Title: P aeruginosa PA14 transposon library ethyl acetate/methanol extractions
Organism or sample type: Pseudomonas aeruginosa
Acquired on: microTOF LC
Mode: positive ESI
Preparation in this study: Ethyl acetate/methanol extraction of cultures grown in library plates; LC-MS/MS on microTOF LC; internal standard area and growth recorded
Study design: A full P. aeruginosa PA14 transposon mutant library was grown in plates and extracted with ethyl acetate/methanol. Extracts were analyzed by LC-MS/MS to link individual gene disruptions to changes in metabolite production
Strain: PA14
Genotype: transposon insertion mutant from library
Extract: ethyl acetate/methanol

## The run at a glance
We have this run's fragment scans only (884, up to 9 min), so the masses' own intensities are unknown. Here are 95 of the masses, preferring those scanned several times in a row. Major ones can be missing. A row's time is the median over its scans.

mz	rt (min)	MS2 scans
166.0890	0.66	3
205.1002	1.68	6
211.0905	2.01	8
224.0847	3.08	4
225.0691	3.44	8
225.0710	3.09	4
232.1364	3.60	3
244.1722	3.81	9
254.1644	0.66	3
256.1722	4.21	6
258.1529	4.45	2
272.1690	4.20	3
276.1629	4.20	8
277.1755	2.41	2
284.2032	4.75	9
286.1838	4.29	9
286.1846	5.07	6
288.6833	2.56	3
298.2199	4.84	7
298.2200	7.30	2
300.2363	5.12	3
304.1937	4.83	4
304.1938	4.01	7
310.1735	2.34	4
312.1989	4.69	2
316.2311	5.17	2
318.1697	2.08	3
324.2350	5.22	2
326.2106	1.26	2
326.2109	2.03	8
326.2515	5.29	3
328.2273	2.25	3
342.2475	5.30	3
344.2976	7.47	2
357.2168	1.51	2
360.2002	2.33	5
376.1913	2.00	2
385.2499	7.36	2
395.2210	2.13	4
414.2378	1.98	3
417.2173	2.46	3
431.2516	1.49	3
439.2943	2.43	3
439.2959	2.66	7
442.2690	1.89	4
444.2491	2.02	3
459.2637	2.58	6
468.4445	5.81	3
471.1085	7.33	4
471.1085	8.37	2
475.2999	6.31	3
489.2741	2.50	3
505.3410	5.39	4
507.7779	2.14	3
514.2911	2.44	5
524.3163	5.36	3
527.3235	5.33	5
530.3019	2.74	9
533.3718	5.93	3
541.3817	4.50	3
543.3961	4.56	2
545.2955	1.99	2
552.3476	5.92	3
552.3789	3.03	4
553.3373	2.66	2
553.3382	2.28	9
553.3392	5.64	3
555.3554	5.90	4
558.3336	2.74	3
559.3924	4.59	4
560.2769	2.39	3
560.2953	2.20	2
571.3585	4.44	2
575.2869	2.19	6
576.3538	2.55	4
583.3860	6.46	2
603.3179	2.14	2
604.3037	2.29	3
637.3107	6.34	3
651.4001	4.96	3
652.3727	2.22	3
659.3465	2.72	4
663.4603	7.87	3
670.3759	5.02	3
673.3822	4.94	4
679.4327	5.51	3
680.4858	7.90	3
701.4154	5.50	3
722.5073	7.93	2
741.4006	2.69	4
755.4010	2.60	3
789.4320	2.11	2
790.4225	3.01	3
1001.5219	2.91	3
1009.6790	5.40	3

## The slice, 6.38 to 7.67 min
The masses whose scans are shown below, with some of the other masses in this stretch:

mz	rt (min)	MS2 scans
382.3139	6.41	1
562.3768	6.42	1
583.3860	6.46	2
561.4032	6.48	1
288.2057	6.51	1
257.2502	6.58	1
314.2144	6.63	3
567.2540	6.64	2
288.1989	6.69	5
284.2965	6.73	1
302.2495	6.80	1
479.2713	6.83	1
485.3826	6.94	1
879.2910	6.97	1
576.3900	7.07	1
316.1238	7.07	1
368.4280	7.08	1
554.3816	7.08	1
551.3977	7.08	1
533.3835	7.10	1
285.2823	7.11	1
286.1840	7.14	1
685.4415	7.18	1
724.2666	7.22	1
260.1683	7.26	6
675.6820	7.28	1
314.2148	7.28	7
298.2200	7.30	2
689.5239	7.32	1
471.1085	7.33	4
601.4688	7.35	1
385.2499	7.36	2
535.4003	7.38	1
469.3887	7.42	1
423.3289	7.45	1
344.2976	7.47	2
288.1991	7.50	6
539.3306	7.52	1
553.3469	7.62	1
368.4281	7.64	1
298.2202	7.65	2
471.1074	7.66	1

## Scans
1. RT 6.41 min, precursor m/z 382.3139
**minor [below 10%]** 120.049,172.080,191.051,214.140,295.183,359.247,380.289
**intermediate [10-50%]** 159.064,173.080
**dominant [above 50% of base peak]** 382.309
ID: Ion formula probably C26H40NO+. A better scan would help confirm this.

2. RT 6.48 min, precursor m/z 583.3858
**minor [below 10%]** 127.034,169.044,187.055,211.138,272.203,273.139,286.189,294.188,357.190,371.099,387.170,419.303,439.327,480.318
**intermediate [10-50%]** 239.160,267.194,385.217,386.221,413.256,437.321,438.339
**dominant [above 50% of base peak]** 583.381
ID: Ion C30H56NaO9+, likely [M+Na]+ of C30H56O9; structure open. A better scan would help confirm this. Confidence 0.85.
Possible structures for C30H56O9 [M+Na]+ (probability):
CCCCCCCCCC(CC(=O)O)OC(=O)CC(CCCCCCCCC)OC1OC(C)C(O)C(O)C1O: 0.40
something else: 0.60
Peaks:
583.381 precursor
437.321 C24H46NaO5+ loss of C6H10O4
419.303 C22H43O7+ loss of C8H13NaO2
239.160 C12H24NaO3+

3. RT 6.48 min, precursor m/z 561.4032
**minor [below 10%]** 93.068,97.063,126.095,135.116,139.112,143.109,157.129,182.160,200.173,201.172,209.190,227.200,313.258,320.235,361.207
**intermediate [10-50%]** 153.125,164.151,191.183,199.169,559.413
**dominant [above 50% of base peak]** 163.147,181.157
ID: Appears at about the same time as scan 2, and together they fit one molecule, C30H56O9, as [M+Na]+ there and [M+H]+ here. So this ion is probably C30H57O9+.
Peaks:
227.200 C14H27O2+
209.190 C14H25O+
199.169 C12H23O2+
181.157 C12H21O+
163.147 C12H19+
139.112 C9H15O+
135.116 C10H15+
97.063 C6H9O+
93.068 C7H9+

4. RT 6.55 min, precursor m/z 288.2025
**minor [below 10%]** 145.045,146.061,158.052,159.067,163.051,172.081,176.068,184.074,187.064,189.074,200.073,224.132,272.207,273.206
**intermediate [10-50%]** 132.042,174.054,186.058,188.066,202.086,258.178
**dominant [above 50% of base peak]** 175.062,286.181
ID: Likely calcium adduct ion: CaC17H30N+. Confidence 0.56.

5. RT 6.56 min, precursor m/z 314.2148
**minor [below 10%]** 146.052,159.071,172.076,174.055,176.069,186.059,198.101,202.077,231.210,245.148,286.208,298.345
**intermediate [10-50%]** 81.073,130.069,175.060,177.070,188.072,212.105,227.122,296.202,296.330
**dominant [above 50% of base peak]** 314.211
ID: Ion formula probably C20H28NO2+. A better scan would help confirm this.

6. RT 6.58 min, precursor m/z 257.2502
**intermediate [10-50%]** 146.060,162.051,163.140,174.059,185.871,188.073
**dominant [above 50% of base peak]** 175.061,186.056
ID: Ion formula probably C16H33O2+. A better scan would help confirm this. Some main peaks are unassigned, so the spectrum may be mixed.

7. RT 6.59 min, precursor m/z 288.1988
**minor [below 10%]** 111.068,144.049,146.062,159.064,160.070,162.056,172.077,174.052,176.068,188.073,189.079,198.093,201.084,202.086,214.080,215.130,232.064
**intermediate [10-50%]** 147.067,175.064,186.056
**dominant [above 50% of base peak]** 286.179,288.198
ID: Likely calcium adduct ion: CaC17H30N+. Confidence 0.56.

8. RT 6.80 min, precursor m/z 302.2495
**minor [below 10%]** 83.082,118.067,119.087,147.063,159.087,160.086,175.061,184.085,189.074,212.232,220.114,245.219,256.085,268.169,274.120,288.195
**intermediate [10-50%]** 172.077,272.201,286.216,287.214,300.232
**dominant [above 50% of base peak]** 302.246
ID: Ion formula probably C20H32NO+. A better scan would help confirm this.

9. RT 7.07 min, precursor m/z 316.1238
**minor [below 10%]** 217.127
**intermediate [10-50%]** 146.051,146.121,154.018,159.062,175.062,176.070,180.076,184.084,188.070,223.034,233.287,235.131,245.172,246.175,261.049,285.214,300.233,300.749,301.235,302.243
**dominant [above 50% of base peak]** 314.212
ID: Ion formula probably C17H19ClN3O+. A better scan would help confirm this.

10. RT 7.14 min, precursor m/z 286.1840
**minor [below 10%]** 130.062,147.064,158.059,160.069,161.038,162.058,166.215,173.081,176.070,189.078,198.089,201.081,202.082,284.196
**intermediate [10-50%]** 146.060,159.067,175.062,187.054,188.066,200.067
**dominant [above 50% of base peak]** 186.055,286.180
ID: Likely calcium adduct ion: CaC15H29NNa+. Confidence 0.79.

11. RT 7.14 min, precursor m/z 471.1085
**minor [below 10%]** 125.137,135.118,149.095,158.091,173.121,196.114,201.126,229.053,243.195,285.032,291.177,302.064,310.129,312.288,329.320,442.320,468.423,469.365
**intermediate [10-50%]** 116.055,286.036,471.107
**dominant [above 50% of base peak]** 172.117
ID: The ion is C26H16N4NaO4+. Another ion of the same compound would help confirm this.

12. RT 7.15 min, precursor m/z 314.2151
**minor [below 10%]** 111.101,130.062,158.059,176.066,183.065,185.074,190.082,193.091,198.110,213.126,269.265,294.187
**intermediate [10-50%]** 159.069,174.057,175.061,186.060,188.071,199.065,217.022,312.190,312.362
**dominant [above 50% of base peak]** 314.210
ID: Ion formula probably C20H28NO2+. A better scan would help confirm this.

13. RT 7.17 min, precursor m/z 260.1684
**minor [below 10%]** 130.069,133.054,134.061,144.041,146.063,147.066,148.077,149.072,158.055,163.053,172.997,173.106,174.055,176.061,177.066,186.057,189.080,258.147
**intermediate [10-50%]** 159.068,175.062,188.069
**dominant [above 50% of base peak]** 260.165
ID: Likely calcium adduct ion: CaC15H26N+. A better scan would help confirm this. Confidence 0.62.

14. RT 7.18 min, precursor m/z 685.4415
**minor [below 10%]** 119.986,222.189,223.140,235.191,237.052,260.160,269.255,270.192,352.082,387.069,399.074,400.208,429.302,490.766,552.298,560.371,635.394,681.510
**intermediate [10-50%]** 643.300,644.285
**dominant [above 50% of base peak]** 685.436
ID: Ion formula probably C42H63NaO4P+. Another ion of the same compound would help confirm this.

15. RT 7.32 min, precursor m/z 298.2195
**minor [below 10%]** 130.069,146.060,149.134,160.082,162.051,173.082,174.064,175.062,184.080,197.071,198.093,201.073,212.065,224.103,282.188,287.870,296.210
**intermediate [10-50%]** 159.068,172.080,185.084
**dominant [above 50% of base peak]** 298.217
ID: Ion formula probably C20H28NO+.

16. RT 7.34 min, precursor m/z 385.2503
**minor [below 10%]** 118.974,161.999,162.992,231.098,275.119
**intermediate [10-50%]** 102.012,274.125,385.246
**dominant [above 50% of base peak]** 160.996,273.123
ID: Ion C19H37N4S2+, likely [M+H]+ of C19H36N4S2; structure open. Confidence 0.71.
Possible structures for C19H36N4S2 [M+H]+ (probability):
6-(dioctylamino)-1H-1,3,5-triazine-2,4-dithione, CCCCCCCCN(CCCCCCCC)c1nc(=S)[nH]c(=S)[nH]1: 0.10
6-[bis(2-ethylhexyl)amino]-1H-1,3,5-triazine-2,4-dithione, CCCCC(CC)CN(CC(CC)CCCC)c1nc(=S)[nH]c(=S)[nH]1: 0.06
something else: 0.84
Peaks:
385.246 precursor
273.123 C11H21N4S2+ loss of C8H16
118.974 C2H3N2S2+

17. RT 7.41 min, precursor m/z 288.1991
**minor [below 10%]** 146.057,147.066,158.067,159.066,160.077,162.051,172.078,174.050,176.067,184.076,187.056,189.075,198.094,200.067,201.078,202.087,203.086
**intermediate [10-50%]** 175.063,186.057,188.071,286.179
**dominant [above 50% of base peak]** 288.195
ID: Likely calcium adduct ion: CaC17H30N+. Confidence 0.56.

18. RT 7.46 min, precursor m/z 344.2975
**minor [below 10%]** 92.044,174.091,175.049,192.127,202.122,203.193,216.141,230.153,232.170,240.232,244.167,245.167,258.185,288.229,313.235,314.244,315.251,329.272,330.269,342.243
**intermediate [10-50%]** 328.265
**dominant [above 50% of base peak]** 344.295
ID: Ion formula probably C23H38NO+. Confidence 0.78.
Peaks:
344.295 precursor
328.265 C22H34NO+ loss of CH4
314.244 C21H32NO+ loss of C2H6
288.229 C19H30NO+ loss of C4H8
258.185 C17H24NO+ loss of C6H14
244.167 C16H22NO+ loss of C7H16
240.232 C15H30NO+ loss of C8H8
232.170 C15H22NO+ loss of C8H16
230.153 C15H20NO+ loss of C8H18
216.141 C14H18NO+ loss of C9H20
202.122 C13H16NO+ loss of C10H22
174.091 C11H12NO+ loss of C12H26

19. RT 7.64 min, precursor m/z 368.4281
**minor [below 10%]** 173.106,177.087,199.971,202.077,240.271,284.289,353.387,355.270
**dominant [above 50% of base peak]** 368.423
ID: Ion formula probably C25H54N+. A better scan would help confirm this.

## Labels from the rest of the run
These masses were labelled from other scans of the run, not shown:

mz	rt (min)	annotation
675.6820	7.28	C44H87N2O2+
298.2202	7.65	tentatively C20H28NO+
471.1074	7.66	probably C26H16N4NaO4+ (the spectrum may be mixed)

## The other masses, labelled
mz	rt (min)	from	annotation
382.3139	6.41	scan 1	tentatively C26H40NO+
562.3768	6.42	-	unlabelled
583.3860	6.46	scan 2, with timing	probably [M+Na]+ of the molecule that gives 561.4032 (C30H56O9)
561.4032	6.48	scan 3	probably C30H56O9 [M+H]+
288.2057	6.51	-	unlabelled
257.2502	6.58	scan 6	tentatively C16H33O2+ (the spectrum may be mixed)
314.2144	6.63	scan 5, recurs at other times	tentatively C20H28NO2+ (perhaps background, or a peak's tail)
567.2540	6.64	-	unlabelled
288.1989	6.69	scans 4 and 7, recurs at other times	probably a calcium adduct ion (perhaps background, or a peak's tail)
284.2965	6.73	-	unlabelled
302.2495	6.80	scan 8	tentatively C20H32NO+
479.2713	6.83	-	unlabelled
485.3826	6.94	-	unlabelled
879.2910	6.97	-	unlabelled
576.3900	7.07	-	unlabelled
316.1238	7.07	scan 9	tentatively C17H19ClN3O+
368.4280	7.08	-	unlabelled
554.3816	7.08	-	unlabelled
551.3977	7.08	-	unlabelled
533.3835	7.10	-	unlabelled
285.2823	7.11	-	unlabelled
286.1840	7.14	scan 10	probably a calcium adduct ion
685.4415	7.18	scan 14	tentatively C42H63NaO4P+
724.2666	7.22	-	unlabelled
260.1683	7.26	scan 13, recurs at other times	probably a calcium adduct ion (perhaps background, or a peak's tail)
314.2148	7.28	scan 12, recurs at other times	tentatively C20H28NO2+ (perhaps background, or a peak's tail)
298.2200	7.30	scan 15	tentatively C20H28NO+
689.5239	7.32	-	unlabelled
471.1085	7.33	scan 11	probably C26H16N4NaO4+
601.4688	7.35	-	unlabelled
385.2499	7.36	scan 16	probably C19H36N4S2 [M+H]+
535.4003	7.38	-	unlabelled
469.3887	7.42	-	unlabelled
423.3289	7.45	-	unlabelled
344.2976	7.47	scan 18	tentatively C23H38NO+
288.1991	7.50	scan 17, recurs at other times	probably a calcium adduct ion (perhaps background, or a peak's tail)
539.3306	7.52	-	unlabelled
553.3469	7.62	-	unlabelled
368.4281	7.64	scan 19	tentatively C25H54N+

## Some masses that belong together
- At 6.48 min, 2 masses probably come from one molecule, C30H56O9: 561.4032 [M+H]+ and 583.3860 [M+Na]+.